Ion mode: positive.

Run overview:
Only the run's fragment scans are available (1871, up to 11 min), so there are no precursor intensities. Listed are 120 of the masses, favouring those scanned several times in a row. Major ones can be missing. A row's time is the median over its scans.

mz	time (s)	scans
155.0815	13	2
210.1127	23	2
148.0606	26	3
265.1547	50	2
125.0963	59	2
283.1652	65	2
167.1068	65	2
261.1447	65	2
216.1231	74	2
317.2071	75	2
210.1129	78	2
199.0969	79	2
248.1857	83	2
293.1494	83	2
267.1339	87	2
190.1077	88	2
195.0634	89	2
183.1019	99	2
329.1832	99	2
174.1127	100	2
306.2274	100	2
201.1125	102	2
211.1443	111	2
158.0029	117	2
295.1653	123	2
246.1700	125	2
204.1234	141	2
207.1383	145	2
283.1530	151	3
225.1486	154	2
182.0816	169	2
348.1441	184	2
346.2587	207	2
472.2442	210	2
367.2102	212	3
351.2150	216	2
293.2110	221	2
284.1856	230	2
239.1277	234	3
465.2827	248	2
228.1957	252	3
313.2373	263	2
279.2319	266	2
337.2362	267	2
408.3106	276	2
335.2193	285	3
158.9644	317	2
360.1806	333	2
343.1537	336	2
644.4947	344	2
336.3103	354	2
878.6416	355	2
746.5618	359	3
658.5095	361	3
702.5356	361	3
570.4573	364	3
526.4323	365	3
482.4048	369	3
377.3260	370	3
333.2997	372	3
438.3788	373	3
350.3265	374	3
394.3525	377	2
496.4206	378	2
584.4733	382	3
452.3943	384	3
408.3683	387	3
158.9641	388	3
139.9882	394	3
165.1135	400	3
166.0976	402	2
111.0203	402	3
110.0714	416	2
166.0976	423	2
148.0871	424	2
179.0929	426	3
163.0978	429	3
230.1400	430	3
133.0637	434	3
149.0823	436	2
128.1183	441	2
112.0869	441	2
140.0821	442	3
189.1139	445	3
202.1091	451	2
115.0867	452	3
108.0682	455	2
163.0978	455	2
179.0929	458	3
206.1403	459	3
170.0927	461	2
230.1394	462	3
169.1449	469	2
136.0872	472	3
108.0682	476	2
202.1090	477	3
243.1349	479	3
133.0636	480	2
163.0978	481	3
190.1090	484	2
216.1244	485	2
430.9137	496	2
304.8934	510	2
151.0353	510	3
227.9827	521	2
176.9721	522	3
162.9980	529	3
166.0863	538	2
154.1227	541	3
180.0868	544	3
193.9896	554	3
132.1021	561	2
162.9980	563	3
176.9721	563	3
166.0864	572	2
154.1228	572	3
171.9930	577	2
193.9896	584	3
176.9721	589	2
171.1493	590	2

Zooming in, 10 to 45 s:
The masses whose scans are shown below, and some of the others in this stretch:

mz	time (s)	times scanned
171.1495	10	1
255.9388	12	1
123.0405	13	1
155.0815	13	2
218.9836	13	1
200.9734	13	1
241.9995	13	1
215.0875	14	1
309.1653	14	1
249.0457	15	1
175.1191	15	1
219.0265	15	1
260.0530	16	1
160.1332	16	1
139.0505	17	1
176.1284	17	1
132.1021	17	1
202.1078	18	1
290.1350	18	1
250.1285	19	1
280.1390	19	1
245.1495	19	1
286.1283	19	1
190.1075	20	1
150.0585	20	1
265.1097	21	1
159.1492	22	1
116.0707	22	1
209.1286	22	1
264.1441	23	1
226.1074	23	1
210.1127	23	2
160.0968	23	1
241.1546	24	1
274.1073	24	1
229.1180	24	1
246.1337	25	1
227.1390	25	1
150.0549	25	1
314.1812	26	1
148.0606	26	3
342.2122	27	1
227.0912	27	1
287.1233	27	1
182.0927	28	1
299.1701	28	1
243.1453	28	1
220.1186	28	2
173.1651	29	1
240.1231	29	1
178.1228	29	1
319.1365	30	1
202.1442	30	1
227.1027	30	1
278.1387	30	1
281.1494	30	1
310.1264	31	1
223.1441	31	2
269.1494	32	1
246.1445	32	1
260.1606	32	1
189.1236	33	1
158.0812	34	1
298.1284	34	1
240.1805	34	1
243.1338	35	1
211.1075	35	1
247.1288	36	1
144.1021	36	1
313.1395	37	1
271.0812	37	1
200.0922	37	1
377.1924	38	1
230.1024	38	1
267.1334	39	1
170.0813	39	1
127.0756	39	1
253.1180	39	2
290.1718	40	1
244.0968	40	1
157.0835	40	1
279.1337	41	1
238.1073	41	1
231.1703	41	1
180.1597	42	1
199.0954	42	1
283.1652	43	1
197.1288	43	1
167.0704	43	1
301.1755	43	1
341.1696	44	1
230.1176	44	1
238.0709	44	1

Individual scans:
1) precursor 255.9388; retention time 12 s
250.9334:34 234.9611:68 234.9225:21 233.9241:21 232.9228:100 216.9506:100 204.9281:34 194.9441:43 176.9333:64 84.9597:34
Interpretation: Likely inorganic or metal-containing ion.

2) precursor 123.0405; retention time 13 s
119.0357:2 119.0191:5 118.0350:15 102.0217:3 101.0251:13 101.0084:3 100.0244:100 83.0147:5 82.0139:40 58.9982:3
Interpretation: Reads as magnesium adduct ion (MgC4H7N2O+).

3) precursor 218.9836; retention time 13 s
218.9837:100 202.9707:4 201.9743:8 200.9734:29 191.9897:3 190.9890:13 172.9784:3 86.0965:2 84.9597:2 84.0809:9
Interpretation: Ion formula probably C7H4N2NaO3S+. This spectrum alone may not be enough to confirm it.
Fragment ions:
218.9837 precursor
190.9890 C6H4N2NaO2S+ (CO lost)

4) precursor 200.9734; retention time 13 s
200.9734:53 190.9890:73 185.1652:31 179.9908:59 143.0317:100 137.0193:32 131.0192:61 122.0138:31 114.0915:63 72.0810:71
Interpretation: Reads as calcium adduct ion (CaC8H3NO3+). A better scan would help confirm this.

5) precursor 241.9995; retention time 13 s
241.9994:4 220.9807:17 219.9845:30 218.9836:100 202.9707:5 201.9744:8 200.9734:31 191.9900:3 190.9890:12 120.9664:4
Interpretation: Likely inorganic or metal-containing ion.

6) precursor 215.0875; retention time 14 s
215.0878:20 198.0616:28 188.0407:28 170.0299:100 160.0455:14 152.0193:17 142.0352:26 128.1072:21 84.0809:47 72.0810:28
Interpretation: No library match. No formula scored well. Neutral losses: NH3 to 198.0616, C2H7N to 170.0299.

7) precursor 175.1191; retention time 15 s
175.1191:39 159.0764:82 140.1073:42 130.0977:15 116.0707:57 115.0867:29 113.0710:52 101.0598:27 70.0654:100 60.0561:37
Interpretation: Likely Arginine, NC(N)=NCCCC(N)C(=O)O (C6H14N4O2, [M+H]+). Class: Carboxylic acids and derivatives.
Chance of each structure for C6H14N4O2 [M+H]+:
Arginine, NC(N)=NCCCC(N)C(=O)O: 88%
other: 12%
Fragment ions:
175.1191 precursor
130.0977 C5H12N3O+ (CH3NO lost)
116.0707 C5H10NO2+ from *CCCC(N)C(=O)O
115.0867 C5H11N2O+ (CH4N2O lost)
113.0710 C5H9N2O+ (CH6N2O lost)
70.0654 C4H8N+

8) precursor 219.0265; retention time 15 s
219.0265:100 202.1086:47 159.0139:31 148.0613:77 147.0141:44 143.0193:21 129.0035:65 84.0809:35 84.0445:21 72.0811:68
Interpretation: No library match. No formula scored well. Small ions: 84.0445 C4H6NO+.

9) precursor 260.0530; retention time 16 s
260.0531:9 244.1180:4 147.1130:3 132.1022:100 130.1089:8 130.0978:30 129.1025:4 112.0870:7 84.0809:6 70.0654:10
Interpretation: Ion formula probably C8H15KNO6+. This ion alone may not settle the call.
Fragment ions:
260.0531 precursor
132.1022 C6H14NO2+
84.0809 C5H10N+
70.0654 C4H8N+

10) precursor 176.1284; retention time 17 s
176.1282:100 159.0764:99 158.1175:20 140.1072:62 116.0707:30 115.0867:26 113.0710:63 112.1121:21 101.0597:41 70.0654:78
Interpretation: Likely formula C8H17NO3 ([M+H]+, ion C8H18NO3+).
Chance of each structure for C8H17NO3 [M+H]+:
5-(2-hydroxypropylamino)pentanoic acid, CC(O)CNCCCCC(=O)O: 24%
5-(3-hydroxypropylamino)pentanoic acid, O=C(O)CCCCNCCCO: 4%
other: 72%
Fragment ions:
176.1282 precursor
158.1175 C8H16NO2+ (H2O lost)
140.1072 C8H14NO+ (2 H2O lost)
116.0707 C5H10NO2+ (C3H8O lost)
112.1121 C7H14N+ (CH2O2 + H2O lost)
101.0597 C5H9O2+ (C3H9NO lost)
70.0654 C4H8N+

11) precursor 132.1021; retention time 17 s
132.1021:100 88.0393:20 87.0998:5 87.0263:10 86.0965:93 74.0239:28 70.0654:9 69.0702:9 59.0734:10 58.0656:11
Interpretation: [M+H]+ of C6H13NO2; a weak lead is Leucine, CC(C)CC(N)C(=O)O or something close to it. Class: Carboxylic acids and derivatives.
Fragment ions:
132.1021 precursor
88.0393 C3H6NO2+ (C3H8 lost)
86.0965 C5H12N+ (CH2O2 lost)
74.0239 C2H4NO2+ (C4H10 lost)
70.0654 C4H8N+ (C2H6O2 lost)
69.0702 C5H9+ (CH5NO2 lost)
58.0656 C3H8N+ (C3H6O2 lost)

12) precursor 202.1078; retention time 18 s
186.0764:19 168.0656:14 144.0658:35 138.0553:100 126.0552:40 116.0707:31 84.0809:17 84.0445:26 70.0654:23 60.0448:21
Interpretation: Likely formula C9H15NO4 ([M+H]+, ion C9H16NO4+). A better scan would help confirm this.
Fragment ions:
186.0764 C8H12NO4+ (CH4 lost)
168.0656 C8H10NO3+
144.0658 C6H10NO3+ (C3H6O lost)
138.0553 C7H8NO2+
126.0552 C6H8NO2+ (C3H8O2 lost)
116.0707 C5H10NO2+ (C4H6O2 lost)
84.0809 C5H10N+
84.0445 C4H6NO+
70.0654 C4H8N+
60.0448 C2H6NO+

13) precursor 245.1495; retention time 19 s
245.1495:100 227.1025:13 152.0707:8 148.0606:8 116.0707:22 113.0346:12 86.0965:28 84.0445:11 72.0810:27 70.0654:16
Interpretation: Likely formula C11H20N2O4 ([M+H]+, ion C11H21N2O4+). Class: Carboxylic acids and derivatives.
Fragment ions:
245.1495 precursor
152.0707 C8H10NO2+
148.0606 C5H10NO4+ (C6H11N lost)
116.0707 C5H10NO2+
113.0346 C4H5N2O2+
86.0965 C5H12N+
84.0445 C4H6NO+
72.0810 C4H10N+
70.0654 C4H8N+

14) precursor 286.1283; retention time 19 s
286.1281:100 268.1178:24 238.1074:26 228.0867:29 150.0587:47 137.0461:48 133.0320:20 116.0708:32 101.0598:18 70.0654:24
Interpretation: Ion formula probably C13H20NO6+. This ion alone may not settle the call.
Fragment ions:
286.1281 precursor
268.1178 C13H18NO5+ (H2O lost)
238.1074 C12H16NO4+ (CH4O2 lost)
228.0867 C10H14NO5+ (C3H6O lost)
116.0708 C5H10NO2+
101.0598 C5H9O2+
70.0654 C4H8N+

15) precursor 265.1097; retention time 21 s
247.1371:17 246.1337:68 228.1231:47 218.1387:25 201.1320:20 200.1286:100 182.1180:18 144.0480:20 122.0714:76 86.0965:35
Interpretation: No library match. No formula scored well. Small ions: 86.0965 C5H12N+.

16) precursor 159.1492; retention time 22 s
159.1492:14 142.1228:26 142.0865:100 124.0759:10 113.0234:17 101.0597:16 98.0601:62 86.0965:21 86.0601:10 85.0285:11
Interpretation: Likely formula C8H18N2O ([M+H]+, ion C8H19N2O+). Much of the strong signal is not assigned to this ion.

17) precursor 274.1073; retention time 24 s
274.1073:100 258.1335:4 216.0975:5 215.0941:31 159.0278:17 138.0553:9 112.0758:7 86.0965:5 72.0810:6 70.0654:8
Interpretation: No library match. No formula scored well. Small ions: 138.0553 C7H8NO2+, 112.0758 C6H10NO+, 86.0965 C5H12N+, 72.0810 C4H10N+, 70.0654 C4H8N+.

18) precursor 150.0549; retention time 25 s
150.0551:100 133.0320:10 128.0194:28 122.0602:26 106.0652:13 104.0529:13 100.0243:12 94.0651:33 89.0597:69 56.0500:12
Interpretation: The ion is C8H8NO2+.

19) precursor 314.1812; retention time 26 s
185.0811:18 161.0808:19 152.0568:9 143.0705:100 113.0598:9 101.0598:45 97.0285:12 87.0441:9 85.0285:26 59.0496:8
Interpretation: Likely formula C12H24O8 ([M+NH4]+, ion C12H28NO8+).
Fragment ions:
185.0811 C9H13O4+
161.0808 C7H13O4+
143.0705 C7H11O3+
113.0598 C6H9O2+
101.0598 C5H9O2+
97.0285 C5H5O2+
87.0441 C4H7O2+
85.0285 C4H5O2+
59.0496 C3H7O+

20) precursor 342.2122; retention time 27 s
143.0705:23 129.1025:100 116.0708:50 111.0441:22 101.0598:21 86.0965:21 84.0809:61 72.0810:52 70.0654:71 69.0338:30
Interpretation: Ion formula probably C14H32NO8+. This spectrum alone may not be enough to confirm it.
Fragment ions:
143.0705 C7H11O3+
111.0441 C6H7O2+
101.0598 C5H9O2+
69.0338 C4H5O+

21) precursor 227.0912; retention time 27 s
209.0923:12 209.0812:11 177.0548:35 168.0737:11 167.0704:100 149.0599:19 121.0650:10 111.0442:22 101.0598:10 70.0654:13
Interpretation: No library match. No formula scored well. Neutral losses: H2O to 209.0812, C2H4O2 to 167.0704. Small ions: 121.0650 C8H9O+, 111.0442 C6H7O2+, 101.0598 C5H9O2+, 70.0654 C4H8N+.

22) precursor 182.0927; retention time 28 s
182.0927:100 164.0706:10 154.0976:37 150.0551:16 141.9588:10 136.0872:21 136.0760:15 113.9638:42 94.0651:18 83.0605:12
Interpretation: Ion formula probably C8H12N3O2+. This spectrum alone may not be enough to confirm it.

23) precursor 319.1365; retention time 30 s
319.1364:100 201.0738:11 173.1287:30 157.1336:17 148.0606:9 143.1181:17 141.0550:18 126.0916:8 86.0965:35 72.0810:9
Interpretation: Appears at about the same time as scan 19, and the two masses fit one molecule, C12H24O8, as [M+NH4]+ there and [M+Na]+ here. From this scan alone: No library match. No formula scored well. Small ions: 173.1287 C8H17N2O2+, 157.1336 C8H17N2O+, 148.0606 C5H10NO4+, 143.1181 C7H15N2O+, 141.0550 C7H9O3+, 126.0916 C7H12NO+, 86.0965 C5H12N+, 72.0810 C4H10N+.

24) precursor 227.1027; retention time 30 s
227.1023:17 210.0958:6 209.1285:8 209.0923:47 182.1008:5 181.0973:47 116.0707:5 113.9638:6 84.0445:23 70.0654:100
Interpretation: Likely Cyclo(Pro-Glu), O=C(O)CCC1NC(=O)C2CCCN2C1=O or a close isomer (C10H14N2O4, [M+H]+). Class: Carboxylic acids and derivatives.
Fragment ions:
227.1023 precursor
209.0923 C10H13N2O3+ (H2O lost)
181.0973 C9H13N2O2+ (CH2O2 lost)
116.0707 C5H10NO2+
84.0445 C4H6NO+
70.0654 C4H8N+

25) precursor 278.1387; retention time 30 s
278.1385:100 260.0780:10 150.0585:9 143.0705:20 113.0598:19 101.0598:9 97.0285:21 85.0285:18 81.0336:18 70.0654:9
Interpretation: Likely formula C15H19NO4 ([M+H]+, ion C15H20NO4+).
Fragment ions:
278.1385 precursor
143.0705 C7H11O3+
113.0598 C6H9O2+
101.0598 C5H9O2+
97.0285 C5H5O2+
85.0285 C4H5O2+
81.0336 C5H5O+
70.0654 C4H8N+

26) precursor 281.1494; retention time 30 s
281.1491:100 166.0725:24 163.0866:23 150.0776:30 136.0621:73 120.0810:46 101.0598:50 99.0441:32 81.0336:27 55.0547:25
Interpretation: Likely formula C14H20N2O4 ([M+H]+, ion C14H21N2O4+). A better scan would help confirm this.
Chance of each structure for C14H20N2O4 [M+H]+:
Val-Tyr, CC(C)C(N)C(=O)NC(Cc1ccc(O)cc1)C(=O)O: 17%
Tyrosyl-Valine, CC(C)C(NC(=O)C(N)Cc1ccc(O)cc1)C(=O)O: 9%
other: 74%
Fragment ions:
281.1491 precursor
163.0866 C9H11N2O+
120.0810 C8H10N+
101.0598 C5H9O2+
99.0441 C5H7O2+
81.0336 C5H5O+
55.0547 C4H7+

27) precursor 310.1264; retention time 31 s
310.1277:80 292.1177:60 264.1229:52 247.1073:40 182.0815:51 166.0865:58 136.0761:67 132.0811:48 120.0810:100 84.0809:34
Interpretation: Likely formula C15H19NO6 ([M+H]+, ion C15H20NO6+).
Fragment ions:
310.1277 precursor
292.1177 C15H18NO5+ (H2O lost)
264.1229 C14H18NO4+ (CH2O2 lost)
182.0815 C9H12NO3+
166.0865 C9H12NO2+
136.0761 C8H10NO+
132.0811 C9H10N+
120.0810 C8H10N+
84.0809 C5H10N+

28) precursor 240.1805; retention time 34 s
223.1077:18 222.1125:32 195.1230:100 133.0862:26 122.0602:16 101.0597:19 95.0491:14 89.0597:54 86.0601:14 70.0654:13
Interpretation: Likely formula C10H22O5 ([M+NH4]+, ion C10H26NO5+). Class: Organooxygen compounds. A better scan would help confirm this.
Chance of each structure for C10H22O5 [M+NH4]+:
3,6,9,12-Tetraoxatetradecan-1-ol, CCOCCOCCOCCOCCO: 39%
other: 61%
Fragment ions:
195.1230 C8H19O5+ (C2H7N lost)
101.0597 C5H9O2+
95.0491 C6H7O+
89.0597 C4H9O2+

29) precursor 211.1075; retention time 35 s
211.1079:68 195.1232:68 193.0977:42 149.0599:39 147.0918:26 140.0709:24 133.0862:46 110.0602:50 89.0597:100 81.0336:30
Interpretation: Likely formula C10H14N2O3 ([M+H]+, ion C10H15N2O3+).
Fragment ions:
211.1079 precursor
193.0977 C10H13N2O2+ (H2O lost)
149.0599 C9H9O2+ (CH6N2O lost)
147.0918 C9H11N2+ (CH2O2 + H2O lost)
140.0709 C7H10NO2+ (C3H5NO lost)
133.0862 C6H13O3+ (C4H2N2 lost)
110.0602 C6H8NO+
89.0597 C4H9O2+
81.0336 C5H5O+

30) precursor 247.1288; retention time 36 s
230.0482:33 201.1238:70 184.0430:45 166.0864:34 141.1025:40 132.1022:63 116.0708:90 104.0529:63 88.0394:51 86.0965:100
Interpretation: [M+H]+ of C10H18N2O5; a weak lead is Asp-Ile, CCC(C)C(NC(=O)C(N)CC(=O)O)C(=O)O or something close to it. Class: Carboxylic acids and derivatives.
Fragment ions:
201.1238 C9H17N2O3+ (CH2O2 lost)
166.0864 C9H12NO2+
141.1025 C7H13N2O+
132.1022 C6H14NO2+
116.0708 C5H10NO2+
88.0394 C3H6NO2+
86.0965 C5H12N+

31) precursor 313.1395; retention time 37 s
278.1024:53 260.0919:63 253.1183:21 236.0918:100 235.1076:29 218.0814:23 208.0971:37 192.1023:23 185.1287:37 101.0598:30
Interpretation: Likely formula C14H17NO6 ([M+NH4]+, ion C14H21N2O6+). A better scan would help confirm this.
Fragment ions:
278.1024 C14H16NO5+ (H2O + NH3 lost)
260.0919 C14H14NO4+ (2 H2O + NH3 lost)
253.1183 C12H17N2O4+ (C2H4O2 lost)
236.0918 C12H14NO4+ (C2H7NO2 lost)
235.1076 C12H15N2O3+ (C2H6O3 lost)
218.0814 C12H12NO3+
208.0971 C11H14NO3+
192.1023 C11H14NO2+
185.1287 C9H17N2O2+
101.0598 C5H9O2+

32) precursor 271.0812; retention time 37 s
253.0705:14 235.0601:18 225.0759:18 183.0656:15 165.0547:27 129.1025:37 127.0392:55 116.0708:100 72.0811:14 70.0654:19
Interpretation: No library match. No formula scored well. Neutral losses: H2O to 253.0705, 2 H2O to 235.0601, CH2O2 to 225.0759. Small ions: 127.0392 C6H7O3+, 116.0708 C5H10NO2+, 70.0654 C4H8N+.

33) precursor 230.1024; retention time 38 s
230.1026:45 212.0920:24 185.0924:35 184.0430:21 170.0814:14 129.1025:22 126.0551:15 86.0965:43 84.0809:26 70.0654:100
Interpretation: Likely formula C10H15NO5 ([M+H]+, ion C10H16NO5+). Class: Carboxylic acids and derivatives.
Fragment ions:
230.1026 precursor
212.0920 C10H14NO4+ (H2O lost)
170.0814 C8H12NO3+ (C2H4O2 lost)
126.0551 C6H8NO2+
86.0965 C5H12N+
84.0809 C5H10N+
70.0654 C4H8N+

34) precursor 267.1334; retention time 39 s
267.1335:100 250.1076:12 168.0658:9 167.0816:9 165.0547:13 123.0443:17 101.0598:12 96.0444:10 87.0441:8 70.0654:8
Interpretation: Ion formula probably C13H19N2O4+. A better scan would help confirm this.
Fragment ions:
267.1335 precursor
250.1076 C13H16NO4+ (NH3 lost)
168.0658 C8H10NO3+ (C5H9NO lost)
167.0816 C8H11N2O2+
165.0547 C9H9O3+
123.0443 C7H7O2+
101.0598 C5H9O2+
96.0444 C5H6NO+
87.0441 C4H7O2+
70.0654 C4H8N+

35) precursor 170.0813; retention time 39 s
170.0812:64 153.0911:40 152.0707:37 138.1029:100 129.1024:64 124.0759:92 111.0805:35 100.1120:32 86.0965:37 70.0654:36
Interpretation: The ion is C8H12NO3+.
Fragment ions:
170.0812 precursor
152.0707 C8H10NO2+ (H2O lost)
124.0759 C7H10NO+ (CH2O2 lost)
111.0805 C7H11O+ (CHNO2 lost)
86.0965 C5H12N+ (C3O3 lost)
70.0654 C4H8N+

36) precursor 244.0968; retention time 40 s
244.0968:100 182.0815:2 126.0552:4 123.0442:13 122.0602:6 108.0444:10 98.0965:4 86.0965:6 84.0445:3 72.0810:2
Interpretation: Likely formula C14H13NO3 ([M+H]+, ion C14H14NO3+).
Fragment ions:
244.0968 precursor
126.0552 C6H8NO2+
123.0442 C7H7O2+
122.0602 C7H8NO+
108.0444 C6H6NO+
84.0445 C4H6NO+

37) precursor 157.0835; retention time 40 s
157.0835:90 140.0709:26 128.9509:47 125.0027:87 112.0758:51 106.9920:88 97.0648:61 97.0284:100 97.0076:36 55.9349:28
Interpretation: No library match. No formula scored well. Small ions: 112.0758 C6H10NO+, 97.0284 C5H5O2+.

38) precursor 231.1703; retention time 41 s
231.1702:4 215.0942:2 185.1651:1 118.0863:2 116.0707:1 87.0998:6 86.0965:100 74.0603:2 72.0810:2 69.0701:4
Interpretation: [M+H]+ of C11H22N2O3; a weak lead is H-Ile-Val-OH, CCC(C)C(N)C(=O)NC(C(=O)O)C(C)C or something close to it. Class: Carboxylic acids and derivatives.
Fragment ions:
231.1702 precursor
86.0965 C5H12N+
69.0701 C5H9+

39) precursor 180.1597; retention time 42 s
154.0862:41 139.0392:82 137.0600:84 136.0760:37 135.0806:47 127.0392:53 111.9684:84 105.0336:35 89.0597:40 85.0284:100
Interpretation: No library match. No formula scored well.

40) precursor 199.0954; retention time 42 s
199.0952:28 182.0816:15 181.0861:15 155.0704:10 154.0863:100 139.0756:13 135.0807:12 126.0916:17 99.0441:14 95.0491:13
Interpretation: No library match. No formula scored well. Neutral losses: H2O to 181.0861, C2H4O2 to 139.0756, CH2O2 + H2O to 135.0807. Small ions: 155.0704 C8H11O3+, 154.0863 C8H12NO2+, 135.0807 C9H11O+, 126.0916 C7H12NO+, 99.0441 C5H7O2+, 95.0491 C6H7O+.

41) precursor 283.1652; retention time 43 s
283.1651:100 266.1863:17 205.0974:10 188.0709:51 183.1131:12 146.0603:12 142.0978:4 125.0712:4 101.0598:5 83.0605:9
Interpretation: Ion formula probably C14H23N2O4+. A better scan would help confirm this.
Fragment ions:
283.1651 precursor
205.0974 C11H13N2O2+
188.0709 C11H10NO2+
183.1131 C9H15N2O2+
146.0603 C9H8NO+
125.0712 C6H9N2O+
101.0598 C5H9O2+
83.0605 C4H7N2+

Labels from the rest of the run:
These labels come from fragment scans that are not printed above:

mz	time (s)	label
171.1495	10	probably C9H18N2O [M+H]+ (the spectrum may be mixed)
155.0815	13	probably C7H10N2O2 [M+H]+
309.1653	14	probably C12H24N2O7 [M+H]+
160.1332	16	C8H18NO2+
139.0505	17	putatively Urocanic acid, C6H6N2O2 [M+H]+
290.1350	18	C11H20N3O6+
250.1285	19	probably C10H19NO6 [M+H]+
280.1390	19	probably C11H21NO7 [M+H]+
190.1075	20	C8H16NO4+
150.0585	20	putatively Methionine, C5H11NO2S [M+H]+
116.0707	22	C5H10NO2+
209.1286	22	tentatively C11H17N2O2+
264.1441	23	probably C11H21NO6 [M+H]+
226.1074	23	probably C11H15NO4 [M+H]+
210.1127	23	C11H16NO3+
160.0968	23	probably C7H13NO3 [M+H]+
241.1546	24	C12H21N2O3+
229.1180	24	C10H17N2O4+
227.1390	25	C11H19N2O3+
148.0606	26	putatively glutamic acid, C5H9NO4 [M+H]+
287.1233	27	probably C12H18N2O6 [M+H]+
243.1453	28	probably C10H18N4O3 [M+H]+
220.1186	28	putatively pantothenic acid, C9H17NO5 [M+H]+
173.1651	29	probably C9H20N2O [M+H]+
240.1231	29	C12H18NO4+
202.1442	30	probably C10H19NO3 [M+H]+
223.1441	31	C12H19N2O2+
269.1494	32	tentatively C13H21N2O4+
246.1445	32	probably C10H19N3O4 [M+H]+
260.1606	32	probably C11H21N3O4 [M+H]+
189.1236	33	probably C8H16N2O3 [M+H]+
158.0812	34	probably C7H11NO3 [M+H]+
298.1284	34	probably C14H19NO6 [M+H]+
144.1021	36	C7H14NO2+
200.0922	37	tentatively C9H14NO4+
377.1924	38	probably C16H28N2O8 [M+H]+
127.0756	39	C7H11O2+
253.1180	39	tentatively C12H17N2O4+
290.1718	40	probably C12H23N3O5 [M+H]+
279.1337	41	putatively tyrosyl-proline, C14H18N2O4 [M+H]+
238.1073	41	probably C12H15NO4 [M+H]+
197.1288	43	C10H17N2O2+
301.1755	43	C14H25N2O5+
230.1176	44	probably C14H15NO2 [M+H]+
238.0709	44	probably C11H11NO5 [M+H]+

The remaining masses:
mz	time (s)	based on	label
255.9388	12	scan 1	probably an inorganic or metal-containing ion
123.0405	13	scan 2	probably a magnesium adduct ion
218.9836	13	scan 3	tentatively C7H4N2NaO3S+
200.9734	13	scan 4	probably a calcium adduct ion
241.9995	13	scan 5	probably an inorganic or metal-containing ion
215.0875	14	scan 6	unassigned
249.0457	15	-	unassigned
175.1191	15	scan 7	likely Arginine, C6H14N4O2 [M+H]+
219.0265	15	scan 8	unassigned
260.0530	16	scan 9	tentatively C8H15KNO6+
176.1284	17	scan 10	probably C8H17NO3 [M+H]+
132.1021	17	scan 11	tentatively Leucine or an isomer, C6H13NO2 [M+H]+
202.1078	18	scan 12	probably C9H15NO4 [M+H]+
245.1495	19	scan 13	probably C11H20N2O4 [M+H]+
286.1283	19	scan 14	tentatively C13H20NO6+
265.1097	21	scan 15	unassigned
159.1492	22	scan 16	probably C8H18N2O [M+H]+ (the spectrum may be mixed)
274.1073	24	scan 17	unassigned
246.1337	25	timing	probably [M+H-H2O]+ of the molecule that gives 264.1441 (C11H21NO6)
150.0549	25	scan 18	probably C8H8NO2+
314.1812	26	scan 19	probably C12H24O8 [M+NH4]+
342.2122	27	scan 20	tentatively C14H32NO8+
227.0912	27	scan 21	unassigned
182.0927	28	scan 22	tentatively C8H12N3O2+
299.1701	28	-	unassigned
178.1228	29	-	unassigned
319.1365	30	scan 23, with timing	probably [M+Na]+ of the molecule that gives 314.1812 (C12H24O8)
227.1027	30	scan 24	likely Cyclo(Pro-Glu) or an isomer, C10H14N2O4 [M+H]+
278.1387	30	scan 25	probably C15H19NO4 [M+H]+
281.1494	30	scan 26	probably C14H20N2O4 [M+H]+
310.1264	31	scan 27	probably C15H19NO6 [M+H]+
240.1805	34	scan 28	probably C10H22O5 [M+NH4]+
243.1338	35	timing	probably [M+H-NH3]+ of the molecule that gives 260.1606 (C11H21N3O4)
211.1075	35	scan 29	probably C10H14N2O3 [M+H]+
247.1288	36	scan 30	tentatively Asp-Ile or an isomer, C10H18N2O5 [M+H]+
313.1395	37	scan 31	probably C14H17NO6 [M+NH4]+
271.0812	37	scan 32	unassigned
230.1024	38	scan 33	probably C10H15NO5 [M+H]+
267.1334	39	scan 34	tentatively C13H19N2O4+
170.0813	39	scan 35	C8H12NO3+
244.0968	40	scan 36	probably C14H13NO3 [M+H]+
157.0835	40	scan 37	unassigned
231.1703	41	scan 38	tentatively H-Ile-Val-OH or an isomer, C11H22N2O3 [M+H]+
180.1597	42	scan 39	unassigned
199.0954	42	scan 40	unassigned
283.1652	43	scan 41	tentatively C14H23N2O4+
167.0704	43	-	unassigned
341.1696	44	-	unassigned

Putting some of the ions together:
- At 23 s, 2 masses probably come from one molecule, C11H21NO6: 264.1441 [M+H]+ and 246.1337 [M+H-H2O]+.
- At 26 s, 2 masses probably come from one molecule, C12H24O8: 314.1812 [M+NH4]+ and 319.1365 [M+Na]+.
- At 32 s, 2 masses probably come from one molecule, C11H21N3O4: 260.1606 [M+H]+ and 243.1338 [M+H-NH3]+.